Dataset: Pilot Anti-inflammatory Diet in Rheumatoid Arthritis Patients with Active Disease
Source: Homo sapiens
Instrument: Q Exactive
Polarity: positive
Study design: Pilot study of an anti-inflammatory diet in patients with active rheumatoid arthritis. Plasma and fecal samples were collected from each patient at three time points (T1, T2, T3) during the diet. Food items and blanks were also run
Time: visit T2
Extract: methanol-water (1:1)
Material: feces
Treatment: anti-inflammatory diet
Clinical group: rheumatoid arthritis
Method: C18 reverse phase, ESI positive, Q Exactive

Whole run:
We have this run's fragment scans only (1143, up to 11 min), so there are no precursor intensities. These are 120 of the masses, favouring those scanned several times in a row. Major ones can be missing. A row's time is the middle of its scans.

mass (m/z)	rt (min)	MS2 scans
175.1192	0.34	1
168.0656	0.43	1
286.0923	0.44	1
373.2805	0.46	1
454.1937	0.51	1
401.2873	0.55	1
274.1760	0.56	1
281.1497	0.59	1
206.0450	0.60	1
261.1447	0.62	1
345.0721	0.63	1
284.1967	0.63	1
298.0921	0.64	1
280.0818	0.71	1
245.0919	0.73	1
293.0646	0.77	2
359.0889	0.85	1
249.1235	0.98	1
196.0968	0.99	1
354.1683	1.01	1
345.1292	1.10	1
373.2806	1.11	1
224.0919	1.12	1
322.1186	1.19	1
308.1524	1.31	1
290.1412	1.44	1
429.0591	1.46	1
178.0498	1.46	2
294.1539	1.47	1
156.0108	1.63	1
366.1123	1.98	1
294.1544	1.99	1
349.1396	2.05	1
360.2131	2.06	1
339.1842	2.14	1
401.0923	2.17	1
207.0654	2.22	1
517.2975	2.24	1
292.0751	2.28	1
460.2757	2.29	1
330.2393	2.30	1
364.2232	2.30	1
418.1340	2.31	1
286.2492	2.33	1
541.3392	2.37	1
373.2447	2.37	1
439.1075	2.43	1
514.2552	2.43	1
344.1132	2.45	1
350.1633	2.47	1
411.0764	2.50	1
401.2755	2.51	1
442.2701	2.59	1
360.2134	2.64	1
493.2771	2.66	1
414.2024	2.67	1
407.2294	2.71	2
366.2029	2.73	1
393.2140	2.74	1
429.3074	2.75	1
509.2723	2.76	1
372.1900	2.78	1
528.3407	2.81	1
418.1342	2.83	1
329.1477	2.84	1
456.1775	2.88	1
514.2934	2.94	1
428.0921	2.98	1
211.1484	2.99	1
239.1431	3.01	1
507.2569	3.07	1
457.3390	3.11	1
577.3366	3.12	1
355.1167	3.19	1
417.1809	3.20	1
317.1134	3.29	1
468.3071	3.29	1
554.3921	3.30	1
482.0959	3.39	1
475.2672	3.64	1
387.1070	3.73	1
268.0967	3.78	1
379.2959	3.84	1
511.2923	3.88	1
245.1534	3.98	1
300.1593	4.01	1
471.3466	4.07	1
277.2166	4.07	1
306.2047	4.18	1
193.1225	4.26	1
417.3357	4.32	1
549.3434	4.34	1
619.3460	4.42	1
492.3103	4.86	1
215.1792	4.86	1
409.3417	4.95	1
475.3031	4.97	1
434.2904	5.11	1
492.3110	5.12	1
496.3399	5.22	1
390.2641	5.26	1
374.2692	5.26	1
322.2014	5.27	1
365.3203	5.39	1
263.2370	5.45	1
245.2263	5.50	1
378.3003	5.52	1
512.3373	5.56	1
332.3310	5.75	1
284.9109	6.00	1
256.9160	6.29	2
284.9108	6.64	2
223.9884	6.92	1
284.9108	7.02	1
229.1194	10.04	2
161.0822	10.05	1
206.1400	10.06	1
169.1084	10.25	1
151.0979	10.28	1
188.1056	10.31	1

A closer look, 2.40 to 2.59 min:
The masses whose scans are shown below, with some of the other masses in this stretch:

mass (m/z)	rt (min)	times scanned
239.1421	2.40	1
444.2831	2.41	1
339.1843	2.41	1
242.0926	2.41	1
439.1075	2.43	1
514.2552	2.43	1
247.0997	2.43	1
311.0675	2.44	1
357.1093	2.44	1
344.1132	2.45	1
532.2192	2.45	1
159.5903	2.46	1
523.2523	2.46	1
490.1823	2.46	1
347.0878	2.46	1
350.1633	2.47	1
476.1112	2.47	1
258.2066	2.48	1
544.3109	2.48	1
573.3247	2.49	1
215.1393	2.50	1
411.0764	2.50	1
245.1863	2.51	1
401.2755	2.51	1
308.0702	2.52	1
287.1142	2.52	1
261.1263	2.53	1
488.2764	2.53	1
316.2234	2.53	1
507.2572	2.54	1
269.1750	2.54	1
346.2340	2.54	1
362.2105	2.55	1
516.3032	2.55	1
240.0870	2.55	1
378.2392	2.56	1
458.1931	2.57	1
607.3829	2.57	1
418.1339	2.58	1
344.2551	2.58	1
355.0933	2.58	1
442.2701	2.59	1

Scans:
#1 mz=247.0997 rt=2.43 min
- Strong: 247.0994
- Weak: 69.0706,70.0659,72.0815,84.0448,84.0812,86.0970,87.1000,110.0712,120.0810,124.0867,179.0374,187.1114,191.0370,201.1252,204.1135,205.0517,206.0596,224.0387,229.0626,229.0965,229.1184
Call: C14H16ClN2+; most likely C14H15ClN2 as [M+H]+. No structure assigned. Class: Quinolines and derivatives. A better scan would help confirm this.
Fragment ions: 69.0706 C5H9+ (loss of C9H7ClN2) | 70.0659 C4H8N+ (loss of C10H8ClN) | 72.0815 C4H10N+ (loss of C10H6ClN) | 84.0812 C5H10N+ (loss of C9H6ClN) | 86.0970 C5H12N+ (loss of C9H4ClN) | 120.0810 C8H10N+ (loss of C6H6ClN) | 179.0374 C9H8ClN2+ (loss of C5H8) | 191.0370 C10H8ClN2+ (loss of C4H8) | 247.0994 C14H16ClN2+ (precursor)

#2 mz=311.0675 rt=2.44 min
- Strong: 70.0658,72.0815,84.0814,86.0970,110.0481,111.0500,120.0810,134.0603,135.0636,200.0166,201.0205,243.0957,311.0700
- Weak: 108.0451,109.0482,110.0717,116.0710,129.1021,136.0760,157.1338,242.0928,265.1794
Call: Fragments with one fitting formula: 116.0710 C5H10NO2+, 110.0717 C5H8N3+, 108.0451 C6H6NO+, 86.0970 C5H12N+, 84.0814 C5H10N+, 72.0815 C4H10N+, 70.0658 C4H8N+. Often a marker: 110.0717 (histidine immonium), 86.0970 (leucine or isoleucine immonium), 84.0814 (lysine or pipecolate immonium); isomers are possible.

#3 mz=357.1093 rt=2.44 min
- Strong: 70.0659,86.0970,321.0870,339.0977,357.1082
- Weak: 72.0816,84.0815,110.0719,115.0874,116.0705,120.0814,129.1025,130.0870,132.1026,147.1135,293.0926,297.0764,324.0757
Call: C18H17N2O6+; most likely C18H16N2O6 as [M+H]+. No structure assigned.
Fragment ions: 70.0659 C4H8N+ | 72.0816 C4H10N+ | 84.0815 C5H10N+ | 116.0705 C5H10NO2+ | 120.0814 C8H10N+ | 293.0926 C17H13N2O3+ (loss of CH2O2 + H2O) | 297.0764 C17H13O5+ (loss of CH4N2O) | 321.0870 C18H13N2O4+ (loss of 2 H2O) | 339.0977 C18H15N2O5+ (loss of H2O) | 357.1082 C18H17N2O6+ (precursor)

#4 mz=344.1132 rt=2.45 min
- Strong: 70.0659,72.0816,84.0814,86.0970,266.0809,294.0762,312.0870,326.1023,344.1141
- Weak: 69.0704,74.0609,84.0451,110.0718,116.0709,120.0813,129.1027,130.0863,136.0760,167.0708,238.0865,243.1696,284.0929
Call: Level 4: C18H17NO6 | [M+H]+.
Fragment ions: 69.0704 C5H9+ | 70.0659 C4H8N+ | 72.0816 C4H10N+ | 74.0609 C3H8NO+ | 84.0451 C4H6NO+ | 84.0814 C5H10N+ | 116.0709 C5H10NO2+ | 120.0813 C8H10N+ | 130.0863 C6H12NO2+ | 136.0760 C8H10NO+ | 167.0708 C9H11O3+ (loss of C9H7NO3) | 238.0865 C15H12NO2+ (loss of C3H6O4) | 266.0809 C16H12NO3+ (loss of C2H6O3) | 284.0929 C16H14NO4+ (loss of C2H4O2) | 294.0762 C17H12NO4+ | 312.0870 C17H14NO5+ (loss of CH4O) | 326.1023 C18H16NO5+ (loss of H2O) | 344.1141 C18H18NO6+ (precursor)

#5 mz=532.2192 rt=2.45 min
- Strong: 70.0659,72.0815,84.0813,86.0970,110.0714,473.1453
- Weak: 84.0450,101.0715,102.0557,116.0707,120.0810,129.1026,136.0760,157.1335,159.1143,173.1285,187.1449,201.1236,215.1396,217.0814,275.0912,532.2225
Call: Mass differences fit C3H9N to 473.1453. Fragments with one fitting formula: 173.1285 C8H17N2O2+, 157.1335 C8H17N2O+, 136.0760 C8H10NO+, 129.1026 C6H13N2O+, 120.0810 C8H10N+, 116.0707 C5H10NO2+, 110.0714 C5H8N3+, 102.0557 C4H8NO2+, 101.0715 C4H9N2O+, 86.0970 C5H12N+, 84.0813 C5H10N+, 84.0450 C4H6NO+. Often a marker: 110.0714 (histidine immonium), 86.0970 (leucine or isoleucine immonium), 84.0813 (lysine or pipecolate immonium); isomers are possible.

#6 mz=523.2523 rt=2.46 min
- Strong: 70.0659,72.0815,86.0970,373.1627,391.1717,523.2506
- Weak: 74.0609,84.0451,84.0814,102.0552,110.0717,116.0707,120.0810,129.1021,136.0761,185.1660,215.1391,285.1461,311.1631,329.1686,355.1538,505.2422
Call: Mass differences fit H2O to 505.2422. Fragments with one fitting formula: 136.0761 C8H10NO+, 129.1021 C6H13N2O+, 120.0810 C8H10N+, 116.0707 C5H10NO2+, 110.0717 C5H8N3+, 102.0552 C4H8NO2+, 86.0970 C5H12N+, 84.0814 C5H10N+, 84.0451 C4H6NO+, 70.0659 C4H8N+. Often a marker: 136.0761 (tyrosine immonium), 120.0810 (phenylalanine immonium), 110.0717 (histidine immonium); isomers are possible.

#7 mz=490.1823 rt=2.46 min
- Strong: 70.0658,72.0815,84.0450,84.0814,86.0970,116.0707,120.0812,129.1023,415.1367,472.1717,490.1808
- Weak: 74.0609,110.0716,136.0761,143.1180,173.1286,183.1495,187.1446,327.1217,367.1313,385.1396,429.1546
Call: Mass differences fit H2O to 472.1717. Ranked ion formulas (unconfirmed): C23H28N3O9+, score 0.80. Top candidate: [M+H]+ of C23H27N3O9. Assuming C23H28N3O9+: fragment formulas: 472.1717 C23H26N3O8+, 385.1396 C20H21N2O6+, 187.1446 C9H19N2O2+, 183.1495 C10H19N2O+, 173.1286 C8H17N2O2+, 143.1180 C7H15N2O+, 136.0761 C8H10NO+, 129.1023 C6H13N2O+, 120.0812 C8H10N+, 116.0707 C5H10NO2+, 110.0716 C5H8N3+, 86.0970 C5H12N+, 84.0814 C5H10N+, 84.0450 C4H6NO+, 74.0609 C3H8NO+, 72.0815 C4H10N+, 70.0658 C4H8N+.

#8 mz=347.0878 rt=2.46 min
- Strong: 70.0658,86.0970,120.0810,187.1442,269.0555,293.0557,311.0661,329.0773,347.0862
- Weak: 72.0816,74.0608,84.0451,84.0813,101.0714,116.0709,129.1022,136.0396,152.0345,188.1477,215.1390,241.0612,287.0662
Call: C16H15N2O7+; most likely C16H14N2O7 as [M+H]+. No structure assigned.
Fragment ions: 70.0658 C4H8N+ | 74.0608 C3H8NO+ | 84.0451 C4H6NO+ | 101.0714 C4H9N2O+ | 120.0810 C8H10N+ | 136.0396 C7H6NO2+ | 152.0345 C7H6NO3+ (loss of C9H9NO4) | 241.0612 C13H9N2O3+ (loss of C3H6O4) | 269.0555 C14H9N2O4+ (loss of C2H6O3) | 287.0662 C14H11N2O5+ (loss of C2H4O2) | 293.0557 C16H9N2O4+ (loss of 3 H2O) | 311.0661 C16H11N2O5+ (loss of 2 H2O) | 329.0773 C16H13N2O6+ (loss of H2O) | 347.0862 C16H15N2O7+ (precursor)

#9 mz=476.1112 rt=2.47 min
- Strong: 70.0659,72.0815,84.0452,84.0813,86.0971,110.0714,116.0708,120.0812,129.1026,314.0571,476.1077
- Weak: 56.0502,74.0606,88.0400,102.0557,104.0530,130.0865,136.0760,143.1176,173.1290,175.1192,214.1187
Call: Fragments with one fitting formula: 173.1290 C8H17N2O2+, 136.0760 C8H10NO+, 130.0865 C6H12NO2+, 129.1026 C6H13N2O+, 120.0812 C8H10N+, 116.0708 C5H10NO2+, 110.0714 C5H8N3+, 102.0557 C4H8NO2+, 88.0400 C3H6NO2+, 86.0971 C5H12N+, 84.0813 C5H10N+, 74.0606 C3H8NO+, 72.0815 C4H10N+. Often a marker: 136.0760 (tyrosine immonium), 120.0812 (phenylalanine immonium), 110.0714 (histidine immonium); isomers are possible.

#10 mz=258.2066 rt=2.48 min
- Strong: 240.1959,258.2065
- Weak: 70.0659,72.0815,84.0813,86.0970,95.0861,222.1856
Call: C14H28NO3+; most likely C14H27NO3 as [M+H]+. No structure assigned.
Fragment ions: 70.0659 C4H8N+ (loss of C10H20O3) | 72.0815 C4H10N+ (loss of C10H18O3) | 84.0813 C5H10N+ (loss of C9H18O3) | 86.0970 C5H12N+ (loss of C9H16O3) | 95.0861 C7H11+ (loss of C7H17NO3) | 222.1856 C14H24NO+ (loss of 2 H2O) | 240.1959 C14H26NO2+ (loss of H2O) | 258.2065 C14H28NO3+ (precursor)
Structure candidates for C14H27NO3 [M+H]+, most likely first: CC1NC(CCCCCCCC(=O)O)CCC1O, p=0.20 | not listed, p=0.80

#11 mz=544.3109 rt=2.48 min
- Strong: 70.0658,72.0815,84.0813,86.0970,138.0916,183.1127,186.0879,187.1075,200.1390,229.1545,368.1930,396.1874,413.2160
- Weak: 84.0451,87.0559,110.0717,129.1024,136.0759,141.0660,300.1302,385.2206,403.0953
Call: Fragments with one fitting formula: 141.0660 C6H9N2O2+, 138.0916 C8H12NO+, 136.0759 C8H10NO+, 129.1024 C6H13N2O+, 110.0717 C5H8N3+, 87.0559 C3H7N2O+, 86.0970 C5H12N+, 84.0813 C5H10N+, 84.0451 C4H6NO+, 72.0815 C4H10N+, 70.0658 C4H8N+. Often a marker: 136.0759 (tyrosine immonium), 110.0717 (histidine immonium), 86.0970 (leucine or isoleucine immonium); isomers are possible.

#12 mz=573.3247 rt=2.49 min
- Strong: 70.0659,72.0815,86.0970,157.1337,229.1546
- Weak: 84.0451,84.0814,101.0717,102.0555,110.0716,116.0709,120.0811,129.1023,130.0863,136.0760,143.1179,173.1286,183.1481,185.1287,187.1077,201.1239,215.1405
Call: Fragments with one fitting formula: 173.1286 C8H17N2O2+, 157.1337 C8H17N2O+, 143.1179 C7H15N2O+, 136.0760 C8H10NO+, 130.0863 C6H12NO2+, 129.1023 C6H13N2O+, 120.0811 C8H10N+, 116.0709 C5H10NO2+, 110.0716 C5H8N3+, 102.0555 C4H8NO2+, 86.0970 C5H12N+, 84.0814 C5H10N+, 84.0451 C4H6NO+. Often a marker: 136.0760 (tyrosine immonium), 86.0970 (leucine or isoleucine immonium), 84.0814 (lysine or pipecolate immonium); isomers are possible.

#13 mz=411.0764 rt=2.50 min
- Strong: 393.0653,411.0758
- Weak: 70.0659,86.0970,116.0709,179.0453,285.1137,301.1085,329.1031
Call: C19H15N4O5S+; most likely C19H14N4O5S as [M+H]+. No structure assigned.
Fragment ions: 179.0453 C8H7N2O3+ | 285.1137 C18H13N4+ (loss of CH2O5S) | 301.1085 C18H13N4O+ (loss of CH2O4S) | 329.1031 C19H13N4O2+ (loss of H2O3S) | 393.0653 C19H13N4O4S+ (loss of H2O) | 411.0758 C19H15N4O5S+ (precursor)

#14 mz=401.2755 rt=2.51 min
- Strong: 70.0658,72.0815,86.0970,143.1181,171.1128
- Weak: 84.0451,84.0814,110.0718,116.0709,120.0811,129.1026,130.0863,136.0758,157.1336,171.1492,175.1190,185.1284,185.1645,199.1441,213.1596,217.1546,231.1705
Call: C19H37N4O5+; most likely C19H36N4O5 as [M+H]+. No structure assigned. Class: Polypeptides.
Fragment ions: 70.0658 C4H8N+ | 72.0815 C4H10N+ | 84.0451 C4H6NO+ | 84.0814 C5H10N+ | 86.0970 C5H12N+ | 110.0718 C5H8N3+ | 116.0709 C5H10NO2+ | 120.0811 C8H10N+ | 129.1026 C6H13N2O+ | 130.0863 C6H12NO2+ | 136.0758 C8H10NO+ | 143.1181 C7H15N2O+ | 157.1336 C8H17N2O+ | 171.1128 C8H15N2O2+ | 171.1492 C9H19N2O+ | 175.1190 C6H15N4O2+ | 185.1284 C9H17N2O2+ | 185.1645 C10H21N2O+ | 199.1441 C10H19N2O2+ | 213.1596 C11H21N2O2+ (loss of C8H16N2O3) | 217.1546 C10H21N2O3+ (loss of C9H16N2O2) | 231.1705 C11H23N2O3+ (loss of C8H14N2O2)

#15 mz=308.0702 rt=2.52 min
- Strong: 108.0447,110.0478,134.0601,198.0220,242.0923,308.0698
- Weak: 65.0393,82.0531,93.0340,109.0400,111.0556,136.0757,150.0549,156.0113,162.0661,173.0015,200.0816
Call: Tentatively N-[4-[(3-hydroxy-2-pyridinyl)sulfamoyl]phenyl]acetamide, CC(=O)Nc1ccc(S(=O)(=O)Nc2ncccc2O)cc1 (C13H13N3O4S, [M+H]+). Class: Benzene and substituted derivatives.
Fragment ions: 65.0393 C5H5+ | 93.0340 C6H5O+ | 108.0447 C6H6NO+ | 109.0400 C5H5N2O+ (loss of C8H9NO3S) | 110.0478 C5H6N2O+• | 111.0556 C5H7N2O+ (loss of C8H7NO3S) | 134.0601 C8H8NO+ (loss of C5H6N2O3S) | 136.0757 C8H10NO+ (loss of C5H4N2O3S) | 150.0549 C8H8NO2+ (loss of C5H6N2O2S) | 156.0113 C6H6NO2S+ (loss of C7H8N2O2) | 162.0661 C8H8N3O+ (loss of C5H6O3S) | 173.0015 C5H5N2O3S+ (loss of C8H9NO) | 198.0220 C8H8NO3S+ (loss of C5H6N2O) | 200.0816 C11H10N3O+ (loss of C2H4O3S) | 242.0923 C13H12N3O2+ (loss of H2O2S) | 308.0698 C13H14N3O4S+ (precursor)
Structure candidates for C13H13N3O4S [M+H]+, most likely first: N-[4-[(3-hydroxy-2-pyridinyl)sulfamoyl]phenyl]acetamide, CC(=O)Nc1ccc(S(=O)(=O)Nc2ncccc2O)cc1, p=0.64 | N-[4-[(5-hydroxy-2-pyridinyl)sulfamoyl]phenyl]acetamide, CC(=O)Nc1ccc(S(=O)(=O)Nc2ccc(O)cn2)cc1, p=0.08 | not listed, p=0.28

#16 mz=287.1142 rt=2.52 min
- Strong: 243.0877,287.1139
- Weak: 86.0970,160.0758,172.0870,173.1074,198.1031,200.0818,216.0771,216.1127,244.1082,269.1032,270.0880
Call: Tentatively 10-(2-hydroxyethyl)-7,8-dimethylbenzo[g]pteridine-2,4-dione, Cc1cc2nc3c(=O)[nH]c(=O)nc-3n(CCO)c2cc1C (C14H14N4O3, [M+H]+). Class: Pteridines and derivatives.
Fragment ions: 160.0758 C10H10NO+ (loss of C4H5N3O2) | 172.0870 C10H10N3+ (loss of C4H5NO3) | 173.1074 C11H13N2+ (loss of C3H2N2O3) | 198.1031 C12H12N3+ (loss of C2H3NO3) | 200.0818 C11H10N3O+ (loss of C3H5NO2) | 216.0771 C11H10N3O2+ (loss of C3H5NO) | 216.1127 C12H14N3O+ (loss of C2HNO2) | 243.0877 C12H11N4O2+ (loss of C2H4O) | 244.1082 C13H14N3O2+ (loss of HNCO) | 269.1032 C14H13N4O2+ (loss of H2O) | 270.0880 C14H12N3O3+ (loss of NH3) | 287.1139 C14H15N4O3+ (precursor)
Structure candidates for C14H14N4O3 [M+H]+, most likely first: 10-(2-hydroxyethyl)-7,8-dimethylbenzo[g]pteridine-2,4-dione, Cc1cc2nc3c(=O)[nH]c(=O)nc-3n(CCO)c2cc1C, p=0.67 | not listed, p=0.33

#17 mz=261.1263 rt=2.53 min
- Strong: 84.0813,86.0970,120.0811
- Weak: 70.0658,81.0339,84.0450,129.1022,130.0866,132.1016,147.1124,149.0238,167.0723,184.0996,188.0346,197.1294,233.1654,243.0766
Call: Best ion formula, uncertain: C11H21N2O3S+. This spectrum alone may not be enough to confirm it.
Fragment ions: 70.0658 C4H8N+ (loss of C7H13NO3S) | 81.0339 C5H5O+ (loss of C6H16N2O2S) | 84.0450 C4H6NO+ (loss of C7H15NO2S) | 84.0813 C5H10N+ (loss of C6H11NO3S) | 86.0970 C5H12N+ (loss of C6H9NO3S) | 120.0811 C8H10N+ | 129.1022 C6H13N2O+ (loss of C5H8O2S) | 130.0866 C6H12NO2+ (loss of C5H9NOS) | 132.1016 C6H14NO2+ (loss of C5H7NOS) | 147.1124 C6H15N2O2+ (loss of C5H6OS) | 197.1294 C10H17N2O2+ (loss of CH4OS)

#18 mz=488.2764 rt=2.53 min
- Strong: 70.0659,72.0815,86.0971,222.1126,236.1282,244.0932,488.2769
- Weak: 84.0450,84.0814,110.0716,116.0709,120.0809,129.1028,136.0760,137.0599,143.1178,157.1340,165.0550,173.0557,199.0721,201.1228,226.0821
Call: Best ion formula, uncertain: C26H38N3O6+.
Fragment ions: 70.0659 C4H8N+ | 72.0815 C4H10N+ | 84.0450 C4H6NO+ | 84.0814 C5H10N+ | 86.0971 C5H12N+ | 110.0716 C5H8N3+ | 116.0709 C5H10NO2+ | 120.0809 C8H10N+ | 129.1028 C6H13N2O+ | 136.0760 C8H10NO+ | 137.0599 C8H9O2+ | 143.1178 C7H15N2O+ | 157.1340 C8H17N2O+ | 165.0550 C9H9O3+ | 173.0557 C6H9N2O4+ | 199.0721 C8H11N2O4+ | 201.1228 C9H17N2O3+ | 222.1126 C12H16NO3+ | 226.0821 C9H12N3O4+ | 236.1282 C13H18NO3+ | 244.0932 C9H14N3O5+ | 488.2769 C26H38N3O6+ (precursor)
Structure candidates for C26H37N3O6 [M+H]+, most likely first: COc1cc(CCC(=O)NCCCCNCCCNC(=O)CCc2ccc(O)c(O)c2)ccc1O (in silico), p=0.05 | COc1cc(CCC(=O)NCCCNCCCCNC(=O)CCc2ccc(O)c(O)c2)ccc1O (in silico), p=0.05 | not listed, p=0.90

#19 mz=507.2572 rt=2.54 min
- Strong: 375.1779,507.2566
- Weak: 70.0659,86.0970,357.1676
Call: Best ion formula, uncertain: C25H40NaO9+.
Fragment ions: 357.1676 C19H26NaO5+ (loss of C6H14O4) | 375.1779 C19H28NaO6+ (loss of C6H12O3) | 507.2566 C25H40NaO9+ (precursor)

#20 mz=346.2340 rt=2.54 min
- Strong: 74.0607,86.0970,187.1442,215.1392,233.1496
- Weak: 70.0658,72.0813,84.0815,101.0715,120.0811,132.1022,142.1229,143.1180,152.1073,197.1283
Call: C16H32N3O5+; most likely C16H31N3O5 as [M+H]+. No structure assigned. Class: Polypeptides.
Fragment ions: 70.0658 C4H8N+ | 72.0813 C4H10N+ | 74.0607 C3H8NO+ | 84.0815 C5H10N+ | 86.0970 C5H12N+ | 101.0715 C4H9N2O+ | 120.0811 C8H10N+ | 132.1022 C6H14NO2+ | 142.1229 C8H16NO+ | 143.1180 C7H15N2O+ | 152.1073 C9H14NO+ (loss of C7H18N2O4) | 187.1442 C9H19N2O2+ (loss of C7H13NO3) | 197.1283 C10H17N2O2+ (loss of C6H15NO3) | 215.1392 C10H19N2O3+ (loss of C6H13NO2) | 233.1496 C10H21N2O4+ (loss of C6H11NO)
Structure candidates for C16H31N3O5 [M+H]+, most likely first: Thr-Ile-Ile, CCC(C)C(NC(=O)C(NC(=O)C(N)C(C)O)C(C)CC)C(=O)O, p=0.13 | Thr-Ile-Leu, CCC(C)C(NC(=O)C(N)C(C)O)C(=O)NC(CC(C)C)C(=O)O, p=0.07 | Thr-Leu-Ile, CCC(C)C(NC(=O)C(CC(C)C)NC(=O)C(N)C(C)O)C(=O)O, p=0.05 | not listed, p=0.75

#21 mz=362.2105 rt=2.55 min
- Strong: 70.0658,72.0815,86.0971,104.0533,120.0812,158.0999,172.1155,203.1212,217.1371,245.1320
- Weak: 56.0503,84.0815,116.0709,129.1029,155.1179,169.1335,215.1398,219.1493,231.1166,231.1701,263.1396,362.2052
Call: C16H32N3O4S+; most likely C16H31N3O4S as [M+H]+. No structure assigned.
Fragment ions: 56.0503 C3H6N+ | 70.0658 C4H8N+ | 72.0815 C4H10N+ | 84.0815 C5H10N+ | 86.0971 C5H12N+ | 104.0533 C4H10NS+ | 116.0709 C5H10NO2+ | 120.0812 C8H10N+ | 129.1029 C6H13N2O+ | 155.1179 C8H15N2O+ | 158.0999 C8H16NS+ | 169.1335 C9H17N2O+ (loss of C7H15NO3S) | 172.1155 C9H18NS+ (loss of C7H14N2O4) | 203.1212 C9H19N2OS+ (loss of C7H13NO3) | 215.1398 C10H19N2O3+ (loss of C6H13NOS) | 217.1371 C10H21N2OS+ (loss of C6H11NO3) | 219.1493 C13H19N2O+ | 231.1166 C10H19N2O2S+ (loss of C6H13NO2) | 231.1701 C11H23N2O3+ (loss of C5H9NOS) | 245.1320 C11H21N2O2S+ (loss of C5H11NO2)
Structure candidates for C16H31N3O4S [M+H]+, most likely first: Met-Ile-Val, CCC(C)C(NC(=O)C(N)CCSC)C(=O)NC(C(=O)O)C(C)C, p=0.11 | Met-Leu-Val, CSCCC(N)C(=O)NC(CC(C)C)C(=O)NC(C(=O)O)C(C)C, p=0.09 | not listed, p=0.80

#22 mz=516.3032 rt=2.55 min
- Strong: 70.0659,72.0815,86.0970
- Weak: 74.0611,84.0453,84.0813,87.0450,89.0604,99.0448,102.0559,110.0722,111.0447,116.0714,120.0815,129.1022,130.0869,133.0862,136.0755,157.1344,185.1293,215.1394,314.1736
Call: C23H42N5O8+; most likely C23H41N5O8 as [M+H]+. No structure assigned. A better scan would help confirm this.
Fragment ions: 70.0659 C4H8N+ | 72.0815 C4H10N+ | 74.0611 C3H8NO+ | 84.0453 C4H6NO+ | 84.0813 C5H10N+ | 86.0970 C5H12N+ | 87.0450 C4H7O2+ | 89.0604 C4H9O2+ | 99.0448 C5H7O2+ | 102.0559 C4H8NO2+ | 110.0722 C5H8N3+ | 111.0447 C6H7O2+ | 116.0714 C5H10NO2+ | 120.0815 C8H10N+ | 129.1022 C6H13N2O+ | 130.0869 C6H12NO2+ | 133.0862 C6H13O3+ | 136.0755 C8H10NO+ | 157.1344 C8H17N2O+ | 185.1293 C9H17N2O2+ | 215.1394 C10H19N2O3+

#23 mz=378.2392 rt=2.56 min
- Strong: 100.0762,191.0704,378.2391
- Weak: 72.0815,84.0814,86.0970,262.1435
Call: C20H32N3O4+; most likely C20H31N3O4 as [M+H]+. No structure assigned.
Fragment ions: 72.0815 C4H10N+ | 84.0814 C5H10N+ | 86.0970 C5H12N+ | 100.0762 C5H10NO+ | 191.0704 C11H11O3+ (loss of C9H21N3O) | 262.1435 C15H20NO3+ (loss of C5H12N2O) | 378.2391 C20H32N3O4+ (precursor)

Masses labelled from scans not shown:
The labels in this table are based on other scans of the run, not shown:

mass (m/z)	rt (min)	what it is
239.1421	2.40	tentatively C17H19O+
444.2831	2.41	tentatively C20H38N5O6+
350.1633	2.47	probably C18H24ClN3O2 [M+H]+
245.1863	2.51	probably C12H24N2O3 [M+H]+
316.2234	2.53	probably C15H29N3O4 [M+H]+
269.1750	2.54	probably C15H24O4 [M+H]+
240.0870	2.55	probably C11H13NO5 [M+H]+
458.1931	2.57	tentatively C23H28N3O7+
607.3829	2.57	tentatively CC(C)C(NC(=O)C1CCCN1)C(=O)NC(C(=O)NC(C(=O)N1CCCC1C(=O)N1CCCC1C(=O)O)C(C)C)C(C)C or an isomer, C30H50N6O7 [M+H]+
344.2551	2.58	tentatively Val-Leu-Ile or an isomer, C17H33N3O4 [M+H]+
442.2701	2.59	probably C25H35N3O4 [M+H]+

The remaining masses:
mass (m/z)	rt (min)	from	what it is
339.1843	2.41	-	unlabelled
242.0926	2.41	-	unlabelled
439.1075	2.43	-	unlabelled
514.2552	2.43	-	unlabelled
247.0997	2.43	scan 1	probably C14H15ClN2 [M+H]+
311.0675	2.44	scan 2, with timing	probably [M+H-2H2O]+ of the molecule that gives 347.0878 (C16H14N2O7)
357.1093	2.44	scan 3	probably C18H16N2O6 [M+H]+
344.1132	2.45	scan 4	probably C18H17NO6 [M+H]+
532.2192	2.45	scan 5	unlabelled
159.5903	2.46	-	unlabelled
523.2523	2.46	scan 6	unlabelled
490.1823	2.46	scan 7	unlabelled
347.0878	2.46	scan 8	probably C16H14N2O7 [M+H]+
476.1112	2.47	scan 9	unlabelled
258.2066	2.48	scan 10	probably C14H27NO3 [M+H]+
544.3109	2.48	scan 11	unlabelled
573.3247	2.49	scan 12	unlabelled
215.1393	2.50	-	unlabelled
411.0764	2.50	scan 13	probably C19H14N4O5S [M+H]+
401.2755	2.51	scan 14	probably C19H36N4O5 [M+H]+
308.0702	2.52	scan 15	tentatively N-[4-[(3-hydroxy-2-pyridinyl)sulfamoyl]phenyl]acetamide, C13H13N3O4S [M+H]+
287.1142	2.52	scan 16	tentatively 10-(2-hydroxyethyl)-7,8-dimethylbenzo[g]pteridine-2,4-dione, C14H14N4O3 [M+H]+
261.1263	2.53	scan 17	tentatively C11H21N2O3S+
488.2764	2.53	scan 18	tentatively C26H38N3O6+
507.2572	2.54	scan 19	tentatively C25H40NaO9+
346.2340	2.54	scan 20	probably C16H31N3O5 [M+H]+
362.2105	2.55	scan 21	probably C16H31N3O4S [M+H]+
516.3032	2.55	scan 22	probably C23H41N5O8 [M+H]+
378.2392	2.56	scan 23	probably C20H31N3O4 [M+H]+
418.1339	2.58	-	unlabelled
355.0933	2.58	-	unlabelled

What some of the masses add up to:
- At 2.46 min, 2 masses probably come from one molecule, C16H14N2O7: 347.0878 [M+H]+ and 311.0675 [M+H-2H2O]+.